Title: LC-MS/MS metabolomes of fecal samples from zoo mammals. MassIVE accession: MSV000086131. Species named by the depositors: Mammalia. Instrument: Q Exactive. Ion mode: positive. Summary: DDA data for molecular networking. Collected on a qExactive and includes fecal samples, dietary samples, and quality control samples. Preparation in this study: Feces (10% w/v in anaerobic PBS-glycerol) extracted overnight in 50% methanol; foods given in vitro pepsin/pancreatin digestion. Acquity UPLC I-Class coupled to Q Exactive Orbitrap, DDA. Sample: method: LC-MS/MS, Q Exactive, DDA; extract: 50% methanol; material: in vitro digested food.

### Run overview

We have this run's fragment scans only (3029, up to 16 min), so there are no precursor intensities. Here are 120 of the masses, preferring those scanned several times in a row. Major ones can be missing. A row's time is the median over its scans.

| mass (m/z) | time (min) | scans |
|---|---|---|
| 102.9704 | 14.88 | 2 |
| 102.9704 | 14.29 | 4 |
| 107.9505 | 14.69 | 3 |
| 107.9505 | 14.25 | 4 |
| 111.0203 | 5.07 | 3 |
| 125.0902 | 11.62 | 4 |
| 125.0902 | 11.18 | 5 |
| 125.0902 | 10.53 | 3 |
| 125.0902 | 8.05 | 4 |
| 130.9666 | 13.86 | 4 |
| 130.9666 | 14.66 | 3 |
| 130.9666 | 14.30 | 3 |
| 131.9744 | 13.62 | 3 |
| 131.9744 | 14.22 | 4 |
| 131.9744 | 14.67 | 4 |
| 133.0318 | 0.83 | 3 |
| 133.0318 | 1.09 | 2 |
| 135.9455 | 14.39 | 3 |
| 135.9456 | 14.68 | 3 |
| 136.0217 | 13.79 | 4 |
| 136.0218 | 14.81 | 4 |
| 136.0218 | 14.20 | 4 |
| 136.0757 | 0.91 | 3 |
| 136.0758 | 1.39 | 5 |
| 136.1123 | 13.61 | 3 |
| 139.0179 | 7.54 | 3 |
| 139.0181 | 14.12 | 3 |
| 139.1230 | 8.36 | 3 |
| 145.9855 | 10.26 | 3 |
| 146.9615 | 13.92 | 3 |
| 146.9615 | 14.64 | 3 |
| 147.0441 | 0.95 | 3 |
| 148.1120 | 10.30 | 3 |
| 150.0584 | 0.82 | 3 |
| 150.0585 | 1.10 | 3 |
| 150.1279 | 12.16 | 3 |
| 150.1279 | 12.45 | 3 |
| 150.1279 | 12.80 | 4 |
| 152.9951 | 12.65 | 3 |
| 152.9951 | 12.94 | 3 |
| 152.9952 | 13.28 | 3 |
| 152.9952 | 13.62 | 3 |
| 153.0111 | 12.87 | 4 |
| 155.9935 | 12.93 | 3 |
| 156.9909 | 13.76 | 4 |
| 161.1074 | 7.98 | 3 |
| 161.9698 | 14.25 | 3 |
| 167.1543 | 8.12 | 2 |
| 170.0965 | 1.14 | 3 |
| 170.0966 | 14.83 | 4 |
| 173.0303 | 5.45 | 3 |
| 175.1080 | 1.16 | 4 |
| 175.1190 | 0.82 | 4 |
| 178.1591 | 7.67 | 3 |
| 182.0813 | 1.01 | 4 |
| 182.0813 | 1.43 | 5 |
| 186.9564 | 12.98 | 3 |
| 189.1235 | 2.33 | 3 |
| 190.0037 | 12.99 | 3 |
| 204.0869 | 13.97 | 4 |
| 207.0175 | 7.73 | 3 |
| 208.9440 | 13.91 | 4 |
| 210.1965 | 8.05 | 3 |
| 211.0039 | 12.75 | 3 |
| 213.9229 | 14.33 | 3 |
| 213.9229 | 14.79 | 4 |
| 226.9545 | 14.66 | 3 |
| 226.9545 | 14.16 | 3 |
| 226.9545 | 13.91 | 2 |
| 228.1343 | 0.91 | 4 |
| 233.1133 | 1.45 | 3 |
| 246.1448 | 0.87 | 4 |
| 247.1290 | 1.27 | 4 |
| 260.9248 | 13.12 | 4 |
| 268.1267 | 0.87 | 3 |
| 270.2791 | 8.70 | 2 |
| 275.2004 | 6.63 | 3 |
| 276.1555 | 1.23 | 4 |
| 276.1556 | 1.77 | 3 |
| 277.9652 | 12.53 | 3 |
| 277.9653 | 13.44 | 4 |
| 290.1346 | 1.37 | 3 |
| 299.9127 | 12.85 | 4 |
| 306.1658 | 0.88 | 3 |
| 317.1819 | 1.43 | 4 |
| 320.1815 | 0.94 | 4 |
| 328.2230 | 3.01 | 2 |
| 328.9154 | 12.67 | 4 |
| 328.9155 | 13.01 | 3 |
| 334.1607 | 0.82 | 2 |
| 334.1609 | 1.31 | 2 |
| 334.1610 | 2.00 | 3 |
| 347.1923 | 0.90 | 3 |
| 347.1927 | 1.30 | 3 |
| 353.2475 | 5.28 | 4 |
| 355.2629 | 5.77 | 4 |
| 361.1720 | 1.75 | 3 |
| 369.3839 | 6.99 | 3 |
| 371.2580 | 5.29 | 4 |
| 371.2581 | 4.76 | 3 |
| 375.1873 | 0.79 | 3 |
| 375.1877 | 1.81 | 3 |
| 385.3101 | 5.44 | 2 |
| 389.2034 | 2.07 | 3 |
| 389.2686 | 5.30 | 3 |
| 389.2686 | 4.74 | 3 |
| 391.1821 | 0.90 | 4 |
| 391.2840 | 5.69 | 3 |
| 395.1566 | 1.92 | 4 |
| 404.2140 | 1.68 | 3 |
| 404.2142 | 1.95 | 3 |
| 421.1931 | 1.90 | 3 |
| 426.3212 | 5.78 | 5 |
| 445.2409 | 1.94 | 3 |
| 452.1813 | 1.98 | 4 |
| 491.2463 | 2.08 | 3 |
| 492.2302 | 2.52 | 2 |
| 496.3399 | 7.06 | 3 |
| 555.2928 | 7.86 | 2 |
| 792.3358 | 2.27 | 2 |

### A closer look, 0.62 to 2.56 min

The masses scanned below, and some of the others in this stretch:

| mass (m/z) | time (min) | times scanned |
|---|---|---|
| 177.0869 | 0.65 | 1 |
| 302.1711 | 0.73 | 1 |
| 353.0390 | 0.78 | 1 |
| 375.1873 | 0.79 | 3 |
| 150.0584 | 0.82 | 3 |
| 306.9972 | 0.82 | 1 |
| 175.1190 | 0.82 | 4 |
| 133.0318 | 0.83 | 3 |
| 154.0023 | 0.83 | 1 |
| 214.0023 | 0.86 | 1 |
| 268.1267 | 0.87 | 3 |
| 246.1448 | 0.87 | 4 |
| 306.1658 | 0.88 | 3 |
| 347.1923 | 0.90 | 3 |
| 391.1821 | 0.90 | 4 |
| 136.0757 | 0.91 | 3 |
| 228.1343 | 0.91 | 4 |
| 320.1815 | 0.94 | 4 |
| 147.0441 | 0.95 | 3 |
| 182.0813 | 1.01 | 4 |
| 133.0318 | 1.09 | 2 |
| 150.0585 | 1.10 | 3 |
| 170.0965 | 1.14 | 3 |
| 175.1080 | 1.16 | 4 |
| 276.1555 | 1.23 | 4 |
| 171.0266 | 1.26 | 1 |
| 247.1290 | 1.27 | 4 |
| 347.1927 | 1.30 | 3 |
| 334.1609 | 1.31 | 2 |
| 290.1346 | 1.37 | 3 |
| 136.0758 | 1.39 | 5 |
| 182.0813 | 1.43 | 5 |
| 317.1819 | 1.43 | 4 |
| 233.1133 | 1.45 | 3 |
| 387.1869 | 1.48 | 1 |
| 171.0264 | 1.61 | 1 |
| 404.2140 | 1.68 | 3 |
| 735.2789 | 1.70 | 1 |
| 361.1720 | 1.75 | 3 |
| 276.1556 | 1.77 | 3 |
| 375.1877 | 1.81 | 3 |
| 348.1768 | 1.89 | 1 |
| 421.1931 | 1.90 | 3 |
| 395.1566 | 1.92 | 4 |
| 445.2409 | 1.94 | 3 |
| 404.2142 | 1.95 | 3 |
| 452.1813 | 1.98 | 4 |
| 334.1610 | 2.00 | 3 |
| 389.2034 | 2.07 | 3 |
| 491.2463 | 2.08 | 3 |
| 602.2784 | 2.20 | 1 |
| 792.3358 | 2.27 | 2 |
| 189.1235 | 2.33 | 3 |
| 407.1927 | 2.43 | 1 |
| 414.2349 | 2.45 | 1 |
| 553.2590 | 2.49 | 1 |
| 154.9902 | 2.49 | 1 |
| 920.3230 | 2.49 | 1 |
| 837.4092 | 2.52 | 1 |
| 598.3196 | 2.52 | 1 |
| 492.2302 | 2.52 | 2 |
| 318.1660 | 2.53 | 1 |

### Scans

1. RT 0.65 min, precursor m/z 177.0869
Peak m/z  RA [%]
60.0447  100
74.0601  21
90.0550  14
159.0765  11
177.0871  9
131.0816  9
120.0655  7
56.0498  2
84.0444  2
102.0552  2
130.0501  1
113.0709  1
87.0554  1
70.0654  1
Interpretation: Tentatively H-ser-ala-oh, CC(NC(=O)C(N)CO)C(=O)O or a related isomer (C6H12N2O4, [M+H]+). Estimated probability 0.60. Likely class: Carboxylic acids and derivatives.
Peak assignments: 60.0447 C2H6NO+ loss of C4H7NO3 | 74.0601 C3H8NO+ loss of C3H5NO3 | 90.0550 C3H8NO2+ loss of C3H5NO2 | 120.0655 C4H10NO3+ loss of C2H3NO | 131.0816 C5H11N2O2+ loss of CH2O2 | 159.0765 C6H11N2O3+ loss of H2O | 177.0871 C6H13N2O4+ (precursor)

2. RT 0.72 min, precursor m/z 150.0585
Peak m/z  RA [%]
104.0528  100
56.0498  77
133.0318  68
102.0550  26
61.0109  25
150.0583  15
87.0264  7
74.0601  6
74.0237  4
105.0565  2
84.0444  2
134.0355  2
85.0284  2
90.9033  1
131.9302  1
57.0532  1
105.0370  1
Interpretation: [M+H]+ of Methionine (C5H11NO2S); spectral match. CSCCC(N)C(=O)O. Belongs to Organic acids and derivatives > Carboxylic acids and derivatives.
Peak assignments: 56.0498 C3H6N+ loss of C2H6O2S | 61.0109 C2H5S+ loss of C3H7NO2 | 74.0237 C2H4NO2+ loss of C3H8S | 74.0601 C3H8NO+ loss of C2H4OS | 84.0444 C4H6NO+ | 85.0284 C4H5O2+ | 87.0264 C4H7S+ loss of CH5NO2 | 102.0550 C4H8NO2+ loss of CH4S | 104.0528 C4H10NS+ loss of CH2O2 | 105.0370 C4H9OS+ loss of CH3NO | 133.0318 C5H9O2S+ loss of NH3 | 150.0583 C5H12NO2S+ (precursor)

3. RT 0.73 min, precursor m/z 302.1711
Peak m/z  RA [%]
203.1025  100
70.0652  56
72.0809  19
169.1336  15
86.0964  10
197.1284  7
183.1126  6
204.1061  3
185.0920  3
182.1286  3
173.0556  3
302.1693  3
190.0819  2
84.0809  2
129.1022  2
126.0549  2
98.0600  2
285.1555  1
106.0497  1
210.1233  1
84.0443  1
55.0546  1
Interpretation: Tentatively Val-Pro-Ser, CC(C)C(N)C(=O)N1CCCC1C(=O)NC(CO)C(=O)O or a related isomer (C13H23N3O5, [M+H]+). Estimated probability 0.59. Likely class: Polypeptides.
Peak assignments: 70.0652 C4H8N+ | 72.0809 C4H10N+ | 86.0964 C5H12N+ | 169.1336 C9H17N2O+ loss of C4H7NO4 | 183.1126 C9H15N2O2+ loss of C4H9NO3 | 197.1284 C10H17N2O2+ loss of C3H7NO3 | 203.1025 C8H15N2O4+ loss of C5H9NO | 302.1693 C13H24N3O5+ (precursor)

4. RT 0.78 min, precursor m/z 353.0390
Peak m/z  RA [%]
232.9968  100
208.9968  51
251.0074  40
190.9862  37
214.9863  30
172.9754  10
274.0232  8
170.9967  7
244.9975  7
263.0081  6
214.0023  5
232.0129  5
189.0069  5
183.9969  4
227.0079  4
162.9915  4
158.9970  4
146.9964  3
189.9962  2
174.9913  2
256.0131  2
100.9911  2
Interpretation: Reads as metal adduct ion. Estimated probability 0.87.

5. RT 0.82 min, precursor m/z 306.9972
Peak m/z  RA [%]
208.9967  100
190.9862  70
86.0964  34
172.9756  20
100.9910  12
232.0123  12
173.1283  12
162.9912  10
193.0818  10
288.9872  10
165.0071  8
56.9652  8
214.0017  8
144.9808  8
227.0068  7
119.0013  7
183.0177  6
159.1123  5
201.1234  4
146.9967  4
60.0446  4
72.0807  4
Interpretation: Low-mass fragments fit 86.0964 C5H12N+. Often a marker: 86.0964 (leucine or isoleucine immonium); isomers are possible.

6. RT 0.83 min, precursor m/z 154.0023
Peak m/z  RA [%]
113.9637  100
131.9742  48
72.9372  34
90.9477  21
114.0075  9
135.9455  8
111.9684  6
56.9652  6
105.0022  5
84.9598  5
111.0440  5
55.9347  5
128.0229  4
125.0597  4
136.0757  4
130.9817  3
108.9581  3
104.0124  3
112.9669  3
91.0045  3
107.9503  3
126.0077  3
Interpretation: Reads as inorganic or metal-containing ion. Estimated probability 0.65.

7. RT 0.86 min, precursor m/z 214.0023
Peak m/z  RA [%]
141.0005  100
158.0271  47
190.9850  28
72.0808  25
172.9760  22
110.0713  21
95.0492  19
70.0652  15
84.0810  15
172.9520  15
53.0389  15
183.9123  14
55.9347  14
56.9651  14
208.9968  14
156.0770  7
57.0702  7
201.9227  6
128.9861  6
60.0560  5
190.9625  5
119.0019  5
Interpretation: Low-mass fragments fit 53.0389 C4H5+.

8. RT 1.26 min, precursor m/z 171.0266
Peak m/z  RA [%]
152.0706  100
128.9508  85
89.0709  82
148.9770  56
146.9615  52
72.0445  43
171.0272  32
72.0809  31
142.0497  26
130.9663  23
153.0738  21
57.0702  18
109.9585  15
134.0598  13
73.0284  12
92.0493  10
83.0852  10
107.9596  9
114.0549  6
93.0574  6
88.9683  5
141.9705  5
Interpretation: Low-mass fragments fit 73.0284 C3H5O2+.

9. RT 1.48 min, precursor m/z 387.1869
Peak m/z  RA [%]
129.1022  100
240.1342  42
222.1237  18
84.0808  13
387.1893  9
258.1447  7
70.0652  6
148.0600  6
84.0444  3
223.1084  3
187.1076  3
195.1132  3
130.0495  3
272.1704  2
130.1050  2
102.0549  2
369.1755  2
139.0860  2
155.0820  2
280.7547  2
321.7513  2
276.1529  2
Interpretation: Likely formula C16H28N4O8 ([M+H-H2O]+, ion C16H27N4O7+). Estimated probability 0.84.
Possible structures (probability): 7% NCCCCC(NC(=O)C1CCC(=O)N1)C(=O)NC(CCC(=O)O)C(=O)O as [M+H]+ (in silico) | 4% PyroGlu-Glu-Lys, NCCCCC(NC(=O)C(CCC(=O)O)NC(=O)C1CCC(=O)N1)C(=O)O as [M+H]+ | 3% Glu-Lys-Glu, NCCCCC(NC(=O)C(N)CCC(=O)O)C(=O)NC(CCC(=O)O)C(=O)O as [M+H-H2O]+ | 86% not listed
Peak assignments: 70.0652 C4H8N+ | 84.0808 C5H10N+ | 129.1022 C6H13N2O+ | 148.0600 C5H10NO4+ | 222.1237 C11H16N3O2+ loss of C5H11NO5 | 240.1342 C11H18N3O3+ loss of C5H9NO4 | 258.1447 C11H20N3O4+ loss of C5H7NO3 | 387.1893 C16H27N4O7+ (precursor)

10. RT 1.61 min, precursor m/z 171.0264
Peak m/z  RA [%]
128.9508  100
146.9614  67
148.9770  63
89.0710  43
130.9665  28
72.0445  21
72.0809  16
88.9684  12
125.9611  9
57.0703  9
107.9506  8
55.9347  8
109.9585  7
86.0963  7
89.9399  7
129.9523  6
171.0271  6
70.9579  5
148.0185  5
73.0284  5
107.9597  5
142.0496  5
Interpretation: Not annotated.

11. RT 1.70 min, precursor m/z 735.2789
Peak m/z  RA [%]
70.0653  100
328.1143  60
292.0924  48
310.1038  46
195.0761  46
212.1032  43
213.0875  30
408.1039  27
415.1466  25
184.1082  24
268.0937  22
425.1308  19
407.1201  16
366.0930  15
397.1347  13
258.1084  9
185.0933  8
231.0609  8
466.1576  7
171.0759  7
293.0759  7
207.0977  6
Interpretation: Low-mass fragments fit 171.0759 C7H11N2O3+, 70.0653 C4H8N+. Often a marker: 70.0653 (proline immonium); isomers are possible.

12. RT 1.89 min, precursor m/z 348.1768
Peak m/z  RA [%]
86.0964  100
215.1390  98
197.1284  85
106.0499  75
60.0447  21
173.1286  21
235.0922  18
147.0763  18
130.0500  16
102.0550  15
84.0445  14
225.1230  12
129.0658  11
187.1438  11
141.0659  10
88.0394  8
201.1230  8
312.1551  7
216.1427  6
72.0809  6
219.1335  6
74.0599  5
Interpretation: Tentatively Glu-Leu-Ser, CC(C)CC(NC(=O)C(N)CCC(=O)O)C(=O)NC(CO)C(=O)O or a related isomer (C14H25N3O7, [M+H]+). Estimated probability 0.51. Likely class: Polypeptides.
Possible structures for C14H25N3O7 [M+H]+ (probability): 5% Glu-Leu-Ser, CC(C)CC(NC(=O)C(N)CCC(=O)O)C(=O)NC(CO)C(=O)O | 4% Leu-Glu-Ser, CC(C)CC(N)C(=O)NC(CCC(=O)O)C(=O)NC(CO)C(=O)O | 4% Ile-Glu-Ser, CCC(C)C(N)C(=O)NC(CCC(=O)O)C(=O)NC(CO)C(=O)O | 87% not listed
Peak assignments: 60.0447 C2H6NO+ | 72.0809 C4H10N+ | 74.0599 C3H8NO+ | 84.0445 C4H6NO+ | 86.0964 C5H12N+ | 88.0394 C3H6NO2+ | 102.0550 C4H8NO2+ | 106.0499 C3H8NO3+ | 129.0658 C5H9N2O2+ | 130.0500 C5H8NO3+ | 141.0659 C6H9N2O2+ | 147.0763 C5H11N2O3+ | 173.1286 C8H17N2O2+ loss of C6H9NO5 | 187.1438 C9H19N2O2+ loss of C5H7NO5 | 197.1284 C10H17N2O2+ loss of C4H9NO5 | 201.1230 C9H17N2O3+ loss of C5H9NO4 | 215.1390 C10H19N2O3+ loss of C4H7NO4 | 219.1335 C9H19N2O4+ loss of C5H7NO3 | 225.1230 C11H17N2O3+ loss of C3H9NO4 | 235.0922 C8H15N2O6+ loss of C6H11NO | 312.1551 C14H22N3O5+ loss of 2 H2O

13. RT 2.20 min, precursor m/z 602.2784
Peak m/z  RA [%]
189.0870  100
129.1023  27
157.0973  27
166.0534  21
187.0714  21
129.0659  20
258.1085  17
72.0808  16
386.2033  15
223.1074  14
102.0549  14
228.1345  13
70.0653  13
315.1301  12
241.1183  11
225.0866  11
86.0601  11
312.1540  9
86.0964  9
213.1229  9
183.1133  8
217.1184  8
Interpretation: Low-mass fragments fit 157.0973 C7H13N2O2+, 129.1023 C6H13N2O+, 129.0659 C5H9N2O2+, 102.0549 C4H8NO2+, 86.0964 C5H12N+, 86.0601 C4H8NO+, 72.0808 C4H10N+, 70.0653 C4H8N+.

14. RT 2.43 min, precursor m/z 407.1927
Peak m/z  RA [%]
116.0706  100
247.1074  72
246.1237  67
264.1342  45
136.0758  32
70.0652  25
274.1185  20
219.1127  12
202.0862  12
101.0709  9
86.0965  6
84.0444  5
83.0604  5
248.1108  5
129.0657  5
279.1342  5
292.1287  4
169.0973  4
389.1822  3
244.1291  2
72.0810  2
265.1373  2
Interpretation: [M+H]+ of C19H26N4O6; probably Gln-Tyr-Pro, NC(=O)CCC(N)C(=O)NC(Cc1ccc(O)cc1)C(=O)N1CCCC1C(=O)O or a near isomer. Estimated probability 0.76. Likely class: Carboxylic acids and derivatives.
Peak assignments: 70.0652 C4H8N+ | 83.0604 C4H7N2+ | 84.0444 C4H6NO+ | 86.0965 C5H12N+ | 101.0709 C4H9N2O+ | 116.0706 C5H10NO2+ | 129.0657 C5H9N2O2+ | 136.0758 C8H10NO+ | 169.0973 C8H13N2O2+ | 202.0862 C12H12NO2+ | 219.1127 C12H15N2O2+ loss of C7H12N2O4 | 246.1237 C13H16N3O2+ loss of C6H11NO4 | 247.1074 C13H15N2O3+ loss of C6H12N2O3 | 264.1342 C13H18N3O3+ loss of C6H9NO3 | 274.1185 C14H16N3O3+ loss of C5H11NO3 | 279.1342 C14H19N2O4+ loss of C5H8N2O2 | 292.1287 C14H18N3O4+ loss of C5H9NO2

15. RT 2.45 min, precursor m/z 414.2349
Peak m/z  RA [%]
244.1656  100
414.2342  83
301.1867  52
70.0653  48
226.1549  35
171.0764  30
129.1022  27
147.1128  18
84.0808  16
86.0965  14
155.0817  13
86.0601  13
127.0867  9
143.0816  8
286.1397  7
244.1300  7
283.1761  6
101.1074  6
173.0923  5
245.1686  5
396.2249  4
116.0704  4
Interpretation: [M+H]+ of C18H31N5O6; probably NCCCCC(NC(=O)C1CCCN1C(=O)CNC(=O)C1CC(O)CN1)C(=O)O or a near isomer. Estimated probability 0.73. Likely class: Polypeptides.
Peak assignments: 70.0653 C4H8N+ | 84.0808 C5H10N+ | 86.0601 C4H8NO+ | 86.0965 C5H12N+ | 101.1074 C5H13N2+ | 127.0867 C6H11N2O+ | 129.1022 C6H13N2O+ | 143.0816 C6H11N2O2+ | 147.1128 C6H15N2O2+ | 155.0817 C7H11N2O2+ | 171.0764 C7H11N2O3+ | 173.0923 C7H13N2O3+ | 226.1549 C11H20N3O2+ loss of C7H12N2O4 | 244.1300 C10H18N3O4+ loss of C8H14N2O2 | 244.1656 C11H22N3O3+ loss of C7H10N2O3 | 283.1761 C13H23N4O3+ loss of C5H9NO3 | 286.1397 C12H20N3O5+ loss of C6H12N2O | 301.1867 C13H25N4O4+ loss of C5H7NO2 | 414.2342 C18H32N5O6+ (precursor)

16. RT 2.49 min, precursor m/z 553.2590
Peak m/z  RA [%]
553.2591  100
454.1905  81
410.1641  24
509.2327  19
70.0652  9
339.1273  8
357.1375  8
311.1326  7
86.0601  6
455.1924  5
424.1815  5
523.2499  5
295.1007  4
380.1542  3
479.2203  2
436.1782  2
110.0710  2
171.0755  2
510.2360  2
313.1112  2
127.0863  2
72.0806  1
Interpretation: Likely formula C22H38N6O9 ([M+Na]+, ion C22H38N6NaO9+). Estimated probability 0.90.
Peak assignments: 70.0652 C4H8N+ | 86.0601 C4H8NO+ | 339.1273 C12H20N4NaO6+ | 410.1641 C15H25N5NaO7+ loss of C7H13NO2 | 454.1905 C17H29N5NaO8+ loss of C5H9NO | 509.2327 C20H34N6NaO8+ loss of C2H4O | 523.2499 C21H36N6NaO8+ loss of CH2O | 553.2591 C22H38N6NaO9+ (precursor)

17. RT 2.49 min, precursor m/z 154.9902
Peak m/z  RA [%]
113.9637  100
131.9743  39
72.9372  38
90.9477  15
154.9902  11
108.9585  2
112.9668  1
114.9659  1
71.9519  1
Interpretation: Reads as inorganic or metal-containing ion. Estimated probability 0.80.

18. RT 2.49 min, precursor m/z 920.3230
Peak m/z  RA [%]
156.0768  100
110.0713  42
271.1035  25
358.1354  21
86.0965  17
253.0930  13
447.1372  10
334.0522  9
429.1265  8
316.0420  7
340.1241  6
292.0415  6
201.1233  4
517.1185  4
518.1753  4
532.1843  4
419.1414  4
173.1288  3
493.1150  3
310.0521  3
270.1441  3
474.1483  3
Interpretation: Low-mass fragments fit 156.0768 C6H10N3O2+, 110.0713 C5H8N3+, 86.0965 C5H12N+. Often a marker: 110.0713 (histidine immonium), 86.0965 (leucine or isoleucine immonium); isomers are possible.

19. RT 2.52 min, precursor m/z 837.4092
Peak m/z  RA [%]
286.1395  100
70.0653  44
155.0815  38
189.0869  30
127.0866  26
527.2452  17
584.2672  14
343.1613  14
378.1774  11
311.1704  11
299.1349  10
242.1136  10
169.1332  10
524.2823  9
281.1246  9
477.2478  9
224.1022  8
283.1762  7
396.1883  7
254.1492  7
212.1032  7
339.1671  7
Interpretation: Likely formula C36H56N10O13 ([M+H]+, ion C36H57N10O13+). Estimated probability 0.78.
Peak assignments: 70.0653 C4H8N+ | 127.0866 C6H11N2O+ | 155.0815 C7H11N2O2+ | 169.1332 C9H17N2O+ | 189.0869 C7H13N2O4+ | 212.1032 C9H14N3O3+ | 224.1022 C10H14N3O3+ | 242.1136 C10H16N3O4+ | 254.1492 C12H20N3O3+ | 281.1246 C12H17N4O4+ | 283.1762 C13H23N4O3+ | 286.1395 C12H20N3O5+ | 299.1349 C12H19N4O5+ | 343.1613 C14H23N4O6+ | 584.2672 C24H38N7O10+

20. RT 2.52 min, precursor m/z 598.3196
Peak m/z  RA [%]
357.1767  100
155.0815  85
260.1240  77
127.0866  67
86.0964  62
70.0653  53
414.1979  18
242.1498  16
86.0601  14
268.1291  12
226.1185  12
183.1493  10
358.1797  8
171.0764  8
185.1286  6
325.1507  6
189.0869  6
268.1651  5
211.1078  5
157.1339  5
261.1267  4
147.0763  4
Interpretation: Likely formula C26H43N7O9 ([M+H]+, ion C26H44N7O9+). Estimated probability 0.86. Likely class: Polypeptides.
Peak assignments: 70.0653 C4H8N+ | 86.0601 C4H8NO+ | 86.0964 C5H12N+ | 127.0866 C6H11N2O+ | 147.0763 C5H11N2O3+ | 155.0815 C7H11N2O2+ | 157.1339 C8H17N2O+ | 171.0764 C7H11N2O3+ | 183.1493 C10H19N2O+ | 185.1286 C9H17N2O2+ | 189.0869 C7H13N2O4+ | 211.1078 C10H15N2O3+ | 226.1185 C10H16N3O3+ | 242.1498 C11H20N3O3+ | 260.1240 C10H18N3O5+ | 268.1291 C12H18N3O4+ | 268.1651 C13H22N3O3+ | 325.1507 C14H21N4O5+ | 357.1767 C15H25N4O6+ | 414.1979 C17H28N5O7+ loss of C9H16N2O2

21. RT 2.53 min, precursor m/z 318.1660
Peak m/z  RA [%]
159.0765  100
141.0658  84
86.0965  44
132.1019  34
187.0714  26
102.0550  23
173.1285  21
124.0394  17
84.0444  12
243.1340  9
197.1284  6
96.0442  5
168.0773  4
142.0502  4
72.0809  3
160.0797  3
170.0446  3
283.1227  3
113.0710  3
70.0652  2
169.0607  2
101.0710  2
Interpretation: Tentatively Gly-Glu-Leu, CC(C)CC(NC(=O)C(CCC(=O)O)NC(=O)CN)C(=O)O or a related isomer (C13H23N3O6, [M+H]+). Estimated probability 0.51. Likely class: Carboxylic acids and derivatives.
Possible structures for C13H23N3O6 [M+H]+ (probability): 33% Gly-Glu-Leu, CC(C)CC(NC(=O)C(CCC(=O)O)NC(=O)CN)C(=O)O | 9% Gly-Glu-Ile, CCC(C)C(NC(=O)C(CCC(=O)O)NC(=O)CN)C(=O)O | 58% not listed
Peak assignments: 84.0444 C4H6NO+ | 86.0965 C5H12N+ | 96.0442 C5H6NO+ | 102.0550 C4H8NO2+ | 124.0394 C6H6NO2+ loss of C7H18N2O4 | 132.1019 C6H14NO2+ loss of C7H10N2O4 | 141.0658 C6H9N2O2+ loss of C7H15NO4 | 142.0502 C6H8NO3+ loss of C7H16N2O3 | 159.0765 C6H11N2O3+ loss of C7H13NO3 | 168.0773 C7H10N3O2+ loss of C6H14O4 | 173.1285 C8H17N2O2+ loss of C5H7NO4 | 187.0714 C7H11N2O4+ loss of C6H13NO2 | 197.1284 C10H17N2O2+ loss of C3H7NO4 | 243.1340 C11H19N2O4+ loss of C2H5NO2

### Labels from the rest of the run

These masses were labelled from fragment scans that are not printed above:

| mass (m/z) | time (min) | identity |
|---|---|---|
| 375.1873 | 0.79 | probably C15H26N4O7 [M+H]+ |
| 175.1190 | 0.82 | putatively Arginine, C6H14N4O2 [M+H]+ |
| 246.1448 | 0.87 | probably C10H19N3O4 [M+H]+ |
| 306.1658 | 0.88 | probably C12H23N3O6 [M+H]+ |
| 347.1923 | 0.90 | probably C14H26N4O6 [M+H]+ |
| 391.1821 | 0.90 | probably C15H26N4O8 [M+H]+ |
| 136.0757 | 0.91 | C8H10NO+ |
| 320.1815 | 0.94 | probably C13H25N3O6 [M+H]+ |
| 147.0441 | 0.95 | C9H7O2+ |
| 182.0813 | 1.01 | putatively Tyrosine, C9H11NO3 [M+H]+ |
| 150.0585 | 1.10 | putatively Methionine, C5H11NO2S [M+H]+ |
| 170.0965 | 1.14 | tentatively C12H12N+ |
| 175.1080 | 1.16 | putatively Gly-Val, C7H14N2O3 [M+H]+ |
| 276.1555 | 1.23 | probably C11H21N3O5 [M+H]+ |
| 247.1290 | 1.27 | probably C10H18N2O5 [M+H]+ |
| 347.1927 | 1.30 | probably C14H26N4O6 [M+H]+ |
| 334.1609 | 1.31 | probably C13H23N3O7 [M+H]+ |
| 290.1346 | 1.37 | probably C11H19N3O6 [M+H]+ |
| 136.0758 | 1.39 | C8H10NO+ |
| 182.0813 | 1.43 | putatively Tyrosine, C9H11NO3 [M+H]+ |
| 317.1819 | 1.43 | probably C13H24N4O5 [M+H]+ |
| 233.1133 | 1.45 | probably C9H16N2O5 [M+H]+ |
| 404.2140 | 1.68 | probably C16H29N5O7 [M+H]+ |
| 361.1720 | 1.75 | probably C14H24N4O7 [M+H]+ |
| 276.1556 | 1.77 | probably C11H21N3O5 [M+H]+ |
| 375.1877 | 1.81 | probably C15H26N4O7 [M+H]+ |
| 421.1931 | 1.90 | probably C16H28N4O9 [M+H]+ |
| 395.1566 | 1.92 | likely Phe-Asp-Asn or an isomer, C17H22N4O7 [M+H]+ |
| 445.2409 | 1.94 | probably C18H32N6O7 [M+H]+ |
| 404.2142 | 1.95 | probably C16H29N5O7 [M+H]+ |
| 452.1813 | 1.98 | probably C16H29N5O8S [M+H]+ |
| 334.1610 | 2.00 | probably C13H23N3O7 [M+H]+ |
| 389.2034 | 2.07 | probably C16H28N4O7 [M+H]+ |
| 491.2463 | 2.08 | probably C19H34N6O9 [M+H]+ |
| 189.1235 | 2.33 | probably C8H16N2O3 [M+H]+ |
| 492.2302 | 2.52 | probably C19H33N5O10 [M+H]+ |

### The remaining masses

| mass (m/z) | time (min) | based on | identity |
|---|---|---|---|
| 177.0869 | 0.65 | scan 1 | tentatively H-ser-ala-oh or an isomer, C6H12N2O4 [M+H]+ |
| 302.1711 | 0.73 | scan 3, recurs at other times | tentatively Val-Pro-Ser or an isomer, C13H23N3O5 [M+H]+ (perhaps background, or a peak's tail) |
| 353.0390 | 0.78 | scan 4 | probably a metal adduct ion |
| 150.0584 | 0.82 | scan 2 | putatively Methionine, C5H11NO2S [M+H]+ |
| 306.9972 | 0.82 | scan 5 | unknown |
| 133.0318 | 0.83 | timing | probably [M+H-NH3]+ of the molecule that gives 150.0584 (putatively Methionine) |
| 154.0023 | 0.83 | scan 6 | probably an inorganic or metal-containing ion |
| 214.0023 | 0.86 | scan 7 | unknown |
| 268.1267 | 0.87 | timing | probably [M+Na]+ of the molecule that gives 246.1448 (C10H19N3O4) |
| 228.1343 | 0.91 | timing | probably [M+H-H2O]+ of the molecule that gives 246.1448 (C10H19N3O4) |
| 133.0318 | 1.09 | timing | probably [M+H-NH3]+ of the molecule that gives 150.0585 (putatively Methionine) |
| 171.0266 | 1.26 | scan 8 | unknown |
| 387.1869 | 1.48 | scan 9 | probably C16H28N4O8 [M+H-H2O]+ |
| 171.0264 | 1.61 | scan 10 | unknown |
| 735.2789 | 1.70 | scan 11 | unknown |
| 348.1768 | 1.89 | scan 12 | tentatively Glu-Leu-Ser or an isomer, C14H25N3O7 [M+H]+ |
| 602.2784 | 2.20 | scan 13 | unknown |
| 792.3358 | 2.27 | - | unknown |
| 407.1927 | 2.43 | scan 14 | likely Gln-Tyr-Pro or an isomer, C19H26N4O6 [M+H]+ |
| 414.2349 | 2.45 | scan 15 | likely NCCCCC(NC(=O)C1CCCN1C(=O)CNC(=O)C1CC(O)CN1)C(=O)O or an isomer, C18H31N5O6 [M+H]+ |
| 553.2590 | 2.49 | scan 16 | probably C22H38N6O9 [M+Na]+ |
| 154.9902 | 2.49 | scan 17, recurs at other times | probably an inorganic or metal-containing ion (perhaps background, or a peak's tail) |
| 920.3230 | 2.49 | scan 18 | unknown |
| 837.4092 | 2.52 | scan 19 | probably C36H56N10O13 [M+H]+ |
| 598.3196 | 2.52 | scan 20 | probably C26H43N7O9 [M+H]+ |
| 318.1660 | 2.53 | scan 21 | tentatively Gly-Glu-Leu or an isomer, C13H23N3O6 [M+H]+ |

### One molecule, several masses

- At 0.82 min, 2 masses probably come from one molecule, putatively Methionine (C5H11NO2S): 150.0584 [M+H]+ and 133.0318 [M+H-NH3]+.
- At 0.87 min, 3 masses probably come from one molecule, C10H19N3O4: 246.1448 [M+H]+, 268.1267 [M+Na]+ and 228.1343 [M+H-H2O]+.
- At 1.10 min, 2 masses probably come from one molecule, putatively Methionine (C5H11NO2S): 150.0585 [M+H]+ and 133.0318 [M+H-NH3]+.